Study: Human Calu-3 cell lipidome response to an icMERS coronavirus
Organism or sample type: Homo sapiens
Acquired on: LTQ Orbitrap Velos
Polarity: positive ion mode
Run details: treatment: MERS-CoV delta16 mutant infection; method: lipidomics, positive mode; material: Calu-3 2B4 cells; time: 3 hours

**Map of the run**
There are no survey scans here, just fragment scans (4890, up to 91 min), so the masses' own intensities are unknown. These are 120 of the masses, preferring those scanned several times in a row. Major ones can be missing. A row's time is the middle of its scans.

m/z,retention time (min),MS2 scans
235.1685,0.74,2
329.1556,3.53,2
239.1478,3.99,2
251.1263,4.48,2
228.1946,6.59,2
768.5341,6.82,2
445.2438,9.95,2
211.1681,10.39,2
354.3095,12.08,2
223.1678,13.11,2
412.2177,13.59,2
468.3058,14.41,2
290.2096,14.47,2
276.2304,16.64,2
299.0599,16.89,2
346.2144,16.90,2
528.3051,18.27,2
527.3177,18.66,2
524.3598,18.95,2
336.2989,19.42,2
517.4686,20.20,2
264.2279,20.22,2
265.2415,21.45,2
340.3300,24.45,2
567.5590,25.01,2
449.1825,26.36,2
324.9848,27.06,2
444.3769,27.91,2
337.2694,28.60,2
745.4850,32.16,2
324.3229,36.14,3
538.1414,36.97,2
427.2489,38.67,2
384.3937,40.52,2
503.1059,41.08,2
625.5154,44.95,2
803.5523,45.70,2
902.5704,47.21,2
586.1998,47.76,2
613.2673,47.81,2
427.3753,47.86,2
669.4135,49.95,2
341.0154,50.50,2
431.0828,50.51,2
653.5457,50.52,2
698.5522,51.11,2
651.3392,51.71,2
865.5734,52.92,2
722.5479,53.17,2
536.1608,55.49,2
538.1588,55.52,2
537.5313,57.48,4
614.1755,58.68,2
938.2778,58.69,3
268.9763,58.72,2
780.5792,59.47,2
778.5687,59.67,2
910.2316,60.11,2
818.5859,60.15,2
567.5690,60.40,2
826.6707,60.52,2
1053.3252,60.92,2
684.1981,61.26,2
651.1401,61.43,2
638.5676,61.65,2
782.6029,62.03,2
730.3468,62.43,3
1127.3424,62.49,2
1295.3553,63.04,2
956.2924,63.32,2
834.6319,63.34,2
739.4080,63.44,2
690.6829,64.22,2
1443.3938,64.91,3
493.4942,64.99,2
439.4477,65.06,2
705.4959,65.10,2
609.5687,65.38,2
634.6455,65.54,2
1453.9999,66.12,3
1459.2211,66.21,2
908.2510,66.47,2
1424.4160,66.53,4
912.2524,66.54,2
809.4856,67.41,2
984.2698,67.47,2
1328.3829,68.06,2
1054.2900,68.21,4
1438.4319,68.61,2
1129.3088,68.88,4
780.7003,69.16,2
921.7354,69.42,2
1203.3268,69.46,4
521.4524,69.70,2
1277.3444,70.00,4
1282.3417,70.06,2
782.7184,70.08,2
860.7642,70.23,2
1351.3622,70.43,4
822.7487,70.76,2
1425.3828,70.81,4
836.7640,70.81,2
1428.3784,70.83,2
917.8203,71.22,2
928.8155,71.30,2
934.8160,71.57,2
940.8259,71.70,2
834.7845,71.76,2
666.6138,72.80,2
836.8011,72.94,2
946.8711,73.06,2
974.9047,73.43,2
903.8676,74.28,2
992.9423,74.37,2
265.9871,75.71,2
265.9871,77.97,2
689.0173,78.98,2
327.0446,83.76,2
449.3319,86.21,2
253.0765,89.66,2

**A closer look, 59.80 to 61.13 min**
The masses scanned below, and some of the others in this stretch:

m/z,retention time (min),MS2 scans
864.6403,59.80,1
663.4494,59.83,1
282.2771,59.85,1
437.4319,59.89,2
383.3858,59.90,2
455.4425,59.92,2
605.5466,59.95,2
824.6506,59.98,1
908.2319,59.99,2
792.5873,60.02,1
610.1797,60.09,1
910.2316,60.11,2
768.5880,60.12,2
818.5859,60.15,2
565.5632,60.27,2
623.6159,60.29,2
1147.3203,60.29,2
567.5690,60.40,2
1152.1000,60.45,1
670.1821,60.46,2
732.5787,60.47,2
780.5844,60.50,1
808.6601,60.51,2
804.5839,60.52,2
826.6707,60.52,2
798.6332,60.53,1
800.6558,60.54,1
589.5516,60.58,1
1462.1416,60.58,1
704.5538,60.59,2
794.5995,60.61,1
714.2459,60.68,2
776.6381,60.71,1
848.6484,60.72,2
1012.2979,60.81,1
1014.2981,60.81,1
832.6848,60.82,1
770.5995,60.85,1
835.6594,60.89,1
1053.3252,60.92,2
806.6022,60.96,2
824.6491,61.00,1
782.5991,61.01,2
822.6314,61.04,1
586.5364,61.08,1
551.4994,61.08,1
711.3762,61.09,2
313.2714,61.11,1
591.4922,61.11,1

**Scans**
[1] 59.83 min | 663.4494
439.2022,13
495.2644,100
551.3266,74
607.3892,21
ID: [M+H]+ of C42H63O4P; probably Tris(2,4-di-tert-butylphenyl)phosphate, CC(C)(C)c1ccc(OP(=O)(Oc2ccc(C(C)(C)C)cc2C(C)(C)C)Oc2ccc(C(C)(C)C)cc2C(C)(C)C)c(C(C)(C)C)c1 or a near isomer. Confidence 0.75. Class: Organic phosphoric acids and derivatives.
Candidates for C42H63O4P [M+H]+, with the chance of each: Tris(2,4-di-tert-butylphenyl)phosphate, CC(C)(C)c1ccc(OP(=O)(Oc2ccc(C(C)(C)C)cc2C(C)(C)C)Oc2ccc(C(C)(C)C)cc2C(C)(C)C)c(C(C)(C)C)c1, p=40%; tris(3,5-ditert-butylphenyl) phosphate, CC(C)(C)c1cc(OP(=O)(Oc2cc(C(C)(C)C)cc(C(C)(C)C)c2)Oc2cc(C(C)(C)C)cc(C(C)(C)C)c2)cc(C(C)(C)C)c1, p=4%; none of these, p=56%
Peak assignments: m/z 439.2022 C26H32O4P+; m/z 495.2644 C30H40O4P+; m/z 551.3266 C34H48O4P+; m/z 607.3892 C38H56O4P+

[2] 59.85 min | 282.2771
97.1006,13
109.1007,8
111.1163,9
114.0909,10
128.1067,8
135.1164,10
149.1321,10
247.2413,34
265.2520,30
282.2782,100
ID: A weak lead: FA 18:1 amide, C18H35NO, [M+H]+. Confidence 0.61.
Peak assignments: m/z 97.1006 C7H13+; m/z 109.1007 C8H13+; m/z 111.1163 C8H15+; m/z 114.0909 C6H12NO+; m/z 128.1067 C7H14NO+; m/z 135.1164 C10H15+; m/z 149.1321 C11H17+; m/z 247.2413 C18H31+; m/z 265.2520 C18H33O+; m/z 282.2782 C18H36NO+ precursor

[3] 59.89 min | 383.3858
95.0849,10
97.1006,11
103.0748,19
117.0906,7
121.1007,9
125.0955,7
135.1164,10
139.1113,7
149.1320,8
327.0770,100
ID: Ion C25H51O2+, likely [M+H]+ of C25H50O2; structure open. Much of the strong signal is not assigned to this ion.

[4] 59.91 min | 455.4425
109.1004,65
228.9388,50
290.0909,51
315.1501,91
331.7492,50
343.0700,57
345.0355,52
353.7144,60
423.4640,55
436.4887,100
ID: Tentative composition C29H59O3+. A better scan would help confirm this.

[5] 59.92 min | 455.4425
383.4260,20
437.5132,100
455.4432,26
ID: Tentative composition C29H59O3+. A better scan would help confirm this. Much of the strong signal is not assigned to this ion.

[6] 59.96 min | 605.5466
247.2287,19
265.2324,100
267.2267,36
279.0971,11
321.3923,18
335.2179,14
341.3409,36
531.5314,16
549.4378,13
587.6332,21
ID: The ion is C39H73O4+. A better scan would help confirm this.

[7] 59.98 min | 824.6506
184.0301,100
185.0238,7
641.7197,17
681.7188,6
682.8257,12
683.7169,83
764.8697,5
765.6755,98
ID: Tentative composition C48H91NO7P+. A better scan would help confirm this. Much of the strong signal is not assigned to this ion.

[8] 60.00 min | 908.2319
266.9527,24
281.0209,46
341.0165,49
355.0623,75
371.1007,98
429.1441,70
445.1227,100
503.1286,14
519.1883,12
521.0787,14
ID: Reads as siloxane background ion. A better scan would help confirm this. Confidence 0.93.

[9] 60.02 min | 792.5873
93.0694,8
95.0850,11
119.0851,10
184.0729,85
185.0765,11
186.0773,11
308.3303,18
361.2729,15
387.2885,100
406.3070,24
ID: Tentative composition C46H83NO7P+. Confidence 0.80.
Peak assignments: m/z 93.0694 C7H9+; m/z 95.0850 C7H11+; m/z 119.0851 C9H11+; m/z 184.0729 C5H15NO4P+; m/z 308.3303 C21H42N+; m/z 361.2729 C23H37O3+; m/z 387.2885 C25H39O3+; m/z 406.3070 C21H45NO4P+

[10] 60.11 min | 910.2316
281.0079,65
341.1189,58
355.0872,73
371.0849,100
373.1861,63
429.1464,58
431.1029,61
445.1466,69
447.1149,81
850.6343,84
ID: Reads as siloxane background ion. A better scan would help confirm this. Confidence 0.93.

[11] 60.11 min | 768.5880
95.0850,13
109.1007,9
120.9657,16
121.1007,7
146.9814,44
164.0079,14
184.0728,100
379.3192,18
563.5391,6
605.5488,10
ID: A weak lead: PC 36:2, C44H84NO8P, [M+H-H2O]+. A better scan would help confirm this. Confidence 0.57.
Peak assignments: m/z 95.0850 C7H11+; m/z 109.1007 C8H13+; m/z 121.1007 C9H13+; m/z 184.0728 C5H15NO4P+; m/z 379.3192 C24H43O3+; m/z 563.5391 C37H71O3+; m/z 605.5488 C39H73O4+

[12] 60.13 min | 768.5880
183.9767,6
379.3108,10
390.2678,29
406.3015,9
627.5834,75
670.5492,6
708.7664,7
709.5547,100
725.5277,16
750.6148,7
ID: Tentative composition C44H83NO7P+. A better scan would help confirm this.

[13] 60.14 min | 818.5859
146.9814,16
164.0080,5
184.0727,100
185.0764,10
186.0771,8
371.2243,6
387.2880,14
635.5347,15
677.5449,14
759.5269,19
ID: A weak lead: PC 36:2;O2, C44H84NO10P, [M+H]+. This spectrum alone may not be enough to confirm it. Confidence 0.50.
Peak assignments: m/z 184.0727 C5H15NO4P+; m/z 387.2880 C25H39O3+; m/z 635.5347 C36H76O6P+; m/z 677.5449 C38H78O7P+

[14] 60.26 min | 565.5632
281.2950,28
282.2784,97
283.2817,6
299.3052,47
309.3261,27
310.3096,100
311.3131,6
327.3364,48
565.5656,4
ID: [M+H]+ of C36H72N2O2; probably N-[2-(hexadecanoylamino)ethyl]octadecanamide, CCCCCCCCCCCCCCCCCC(=O)NCCNC(=O)CCCCCCCCCCCCCCC or a near isomer. Confidence 0.73.
Peak assignments: m/z 281.2950 C18H37N2+; m/z 282.2784 C18H36NO+; m/z 299.3052 C18H39N2O+; m/z 309.3261 C20H41N2+; m/z 310.3096 C20H40NO+; m/z 327.3364 C20H43N2O+; m/z 565.5656 C36H73N2O2+ precursor

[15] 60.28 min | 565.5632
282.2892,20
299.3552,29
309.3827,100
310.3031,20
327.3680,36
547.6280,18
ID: The ion is C36H73N2O2+. A better scan would help confirm this. Much of the strong signal is not assigned to this ion.

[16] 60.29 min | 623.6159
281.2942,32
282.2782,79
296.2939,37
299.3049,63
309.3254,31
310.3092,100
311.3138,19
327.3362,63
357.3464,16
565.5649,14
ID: Tentative composition C38H79N4O2+. A better scan would help confirm this. Confidence 0.71.
Candidates for C38H78N4O2 [M+H]+, with the chance of each: CCCCCCCCCCCCCCCC(=O)NCCNCCNCCNC(=O)CCCCCCCCCCCCCCC, p=27%; none of these, p=73%
Peak assignments: m/z 281.2942 C18H37N2+; m/z 282.2782 C18H36NO+; m/z 296.2939 C19H38NO+; m/z 299.3049 C18H39N2O+; m/z 309.3254 C20H41N2+; m/z 310.3092 C20H40NO+; m/z 327.3362 C20H43N2O+; m/z 357.3464 C21H45N2O2+; m/z 565.5649 C36H73N2O2+

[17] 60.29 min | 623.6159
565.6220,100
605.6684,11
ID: Tentative composition C38H79N4O2+. A better scan would help confirm this.

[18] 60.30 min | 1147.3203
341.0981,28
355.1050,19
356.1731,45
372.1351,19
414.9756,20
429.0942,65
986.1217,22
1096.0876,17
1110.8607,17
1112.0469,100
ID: Tentative composition C54H60NaO26+.

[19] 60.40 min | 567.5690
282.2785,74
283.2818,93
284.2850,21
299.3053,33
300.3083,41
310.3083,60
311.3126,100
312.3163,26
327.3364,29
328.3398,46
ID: The ion is C36H73N2O2+. The selected precursor is its M+2 isotope peak.

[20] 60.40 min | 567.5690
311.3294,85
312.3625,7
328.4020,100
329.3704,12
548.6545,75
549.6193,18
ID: Tentative composition C36H73N2O2+. The selected precursor is its M+2 isotope peak.

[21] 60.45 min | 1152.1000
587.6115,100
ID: The ion is C72H144N4NaO4+. Another ion of the same compound would help confirm this. Much of the strong signal is not assigned to this ion.

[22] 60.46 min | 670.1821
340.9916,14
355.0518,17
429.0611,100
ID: Reads as siloxane background ion. A better scan would help confirm this. Confidence 0.93.

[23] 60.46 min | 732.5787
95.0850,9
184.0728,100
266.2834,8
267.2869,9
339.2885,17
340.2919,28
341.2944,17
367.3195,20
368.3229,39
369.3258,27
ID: Low-mass fragments fit 95.0850 C7H11+.

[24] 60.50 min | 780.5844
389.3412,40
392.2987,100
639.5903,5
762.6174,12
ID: Tentative composition C45H83NO7P+. A better scan would help confirm this.

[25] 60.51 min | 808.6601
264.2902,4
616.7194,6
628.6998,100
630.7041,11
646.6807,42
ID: The ion is C48H90NO8+. A better scan would help confirm this. Much of the strong signal is not assigned to this ion.

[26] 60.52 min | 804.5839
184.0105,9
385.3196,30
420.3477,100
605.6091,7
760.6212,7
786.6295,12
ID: The ion is C47H83NO7P+. Confidence 0.98. Class: Glycerophospholipids. A better scan would help confirm this.
Peak assignments: m/z 420.3477 C26H46NO3+

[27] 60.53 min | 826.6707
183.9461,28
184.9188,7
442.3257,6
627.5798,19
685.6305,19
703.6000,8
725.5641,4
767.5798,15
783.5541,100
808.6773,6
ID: Tentative composition C48H92NO9+. A better scan would help confirm this. Much of the strong signal is not assigned to this ion.

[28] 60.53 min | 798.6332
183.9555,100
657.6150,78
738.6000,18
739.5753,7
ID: Tentative composition C46H89NO7P+. A better scan would help confirm this. Confidence 0.70.
Peak assignments: m/z 657.6150 C44H81O3+

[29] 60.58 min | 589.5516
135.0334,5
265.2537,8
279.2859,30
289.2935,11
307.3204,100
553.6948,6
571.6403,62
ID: The ion is C39H73O3+. A better scan would help confirm this.

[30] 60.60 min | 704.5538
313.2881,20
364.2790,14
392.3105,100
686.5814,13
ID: The ion is C39H79NO7P+. A better scan would help confirm this.

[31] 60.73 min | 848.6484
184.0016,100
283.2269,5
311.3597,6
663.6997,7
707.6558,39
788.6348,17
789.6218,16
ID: A weak lead: HexCer 42:2;O3, C48H91NO9, [M+Na]+. A better scan would help confirm this. Confidence 0.66.
Peak assignments: m/z 283.2269 C17H31O3+; m/z 663.6997 C45H91O2+; m/z 707.6558 C45H87O5+; m/z 788.6348 C46H87NNaO7+

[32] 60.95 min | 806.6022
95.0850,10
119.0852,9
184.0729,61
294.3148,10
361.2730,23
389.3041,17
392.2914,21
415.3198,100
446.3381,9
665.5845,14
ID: Tentative composition C47H85NO7P+. Confidence 0.69.
Peak assignments: m/z 95.0850 C7H11+; m/z 119.0852 C9H11+; m/z 184.0729 C5H15NO4P+; m/z 294.3148 C20H40N+; m/z 361.2730 C23H37O3+; m/z 389.3041 C25H41O3+; m/z 392.2914 C20H43NO4P+; m/z 415.3198 C27H43O3+; m/z 446.3381 C24H49NO4P+; m/z 665.5845 C45H77O3+

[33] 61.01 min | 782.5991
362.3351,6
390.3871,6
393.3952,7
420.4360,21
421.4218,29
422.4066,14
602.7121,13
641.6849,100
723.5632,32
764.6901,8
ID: Tentative composition C45H85NO7P+. A better scan would help confirm this. Much of the strong signal is not assigned to this ion.

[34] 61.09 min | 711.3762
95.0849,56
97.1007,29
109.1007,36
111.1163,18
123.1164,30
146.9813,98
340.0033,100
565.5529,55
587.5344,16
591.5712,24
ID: Low-mass fragments fit 123.1164 C9H15+, 111.1163 C8H15+, 109.1007 C8H13+, 97.1007 C7H13+, 95.0849 C7H11+.

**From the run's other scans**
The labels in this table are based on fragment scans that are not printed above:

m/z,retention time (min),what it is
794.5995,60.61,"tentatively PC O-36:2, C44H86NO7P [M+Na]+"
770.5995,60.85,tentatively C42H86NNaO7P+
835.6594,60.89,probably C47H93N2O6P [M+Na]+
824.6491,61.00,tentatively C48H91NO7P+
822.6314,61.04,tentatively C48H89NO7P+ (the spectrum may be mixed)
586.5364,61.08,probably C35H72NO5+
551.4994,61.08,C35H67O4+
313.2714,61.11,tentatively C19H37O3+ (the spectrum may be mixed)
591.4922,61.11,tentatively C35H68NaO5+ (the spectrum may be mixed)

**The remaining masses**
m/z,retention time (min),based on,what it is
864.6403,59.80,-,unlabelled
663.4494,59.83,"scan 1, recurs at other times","likely Tris(2,4-di-tert-butylphenyl)phosphate or an isomer, C42H63O4P [M+H]+, usually a lab contaminant (perhaps background, or a peak's tail)"
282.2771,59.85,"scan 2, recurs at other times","tentatively FA 18:1 amide, C18H35NO [M+H]+, usually a lab contaminant (perhaps background, or a peak's tail)"
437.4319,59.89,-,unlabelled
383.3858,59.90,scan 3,probably C25H50O2 [M+H]+ (the spectrum may be mixed)
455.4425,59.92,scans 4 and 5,tentatively C29H59O3+
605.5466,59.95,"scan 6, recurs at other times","probably C39H73O4+ (perhaps background, or a peak's tail)"
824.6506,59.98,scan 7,tentatively C48H91NO7P+ (the spectrum may be mixed)
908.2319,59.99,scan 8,probably a siloxane background ion
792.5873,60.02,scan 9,tentatively C46H83NO7P+
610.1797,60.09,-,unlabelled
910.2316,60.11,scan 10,probably a siloxane background ion
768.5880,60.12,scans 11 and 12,"tentatively PC 36:2, C44H84NO8P [M+H-H2O]+"
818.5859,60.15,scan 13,"tentatively PC 36:2;O2, C44H84NO10P [M+H]+"
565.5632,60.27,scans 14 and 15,"likely N-[2-(hexadecanoylamino)ethyl]octadecanamide or an isomer, C36H72N2O2 [M+H]+, usually a lab contaminant"
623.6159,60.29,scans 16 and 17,tentatively C38H79N4O2+
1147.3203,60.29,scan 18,tentatively C54H60NaO26+
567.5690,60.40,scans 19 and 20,perhaps an isotope peak of C36H73N2O2+
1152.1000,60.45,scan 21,probably C72H144N4NaO4+ (the spectrum may be mixed)
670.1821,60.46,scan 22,probably a siloxane background ion
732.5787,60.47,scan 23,unlabelled
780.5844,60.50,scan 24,tentatively C45H83NO7P+
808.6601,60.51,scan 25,probably C48H90NO8+ (the spectrum may be mixed)
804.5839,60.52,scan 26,probably C47H83NO7P+
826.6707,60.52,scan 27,tentatively C48H92NO9+ (the spectrum may be mixed)
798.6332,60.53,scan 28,tentatively C46H89NO7P+
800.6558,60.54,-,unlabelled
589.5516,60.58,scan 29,probably C39H73O3+
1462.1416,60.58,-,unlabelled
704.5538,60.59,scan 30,probably C39H79NO7P+
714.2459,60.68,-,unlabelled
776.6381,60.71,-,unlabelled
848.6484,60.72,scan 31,"tentatively HexCer 42:2;O3, C48H91NO9 [M+Na]+"
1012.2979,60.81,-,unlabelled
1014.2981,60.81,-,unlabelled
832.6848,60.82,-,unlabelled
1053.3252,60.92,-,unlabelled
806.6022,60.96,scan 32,tentatively C47H85NO7P+
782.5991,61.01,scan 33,tentatively C45H85NO7P+ (the spectrum may be mixed)
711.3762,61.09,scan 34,unlabelled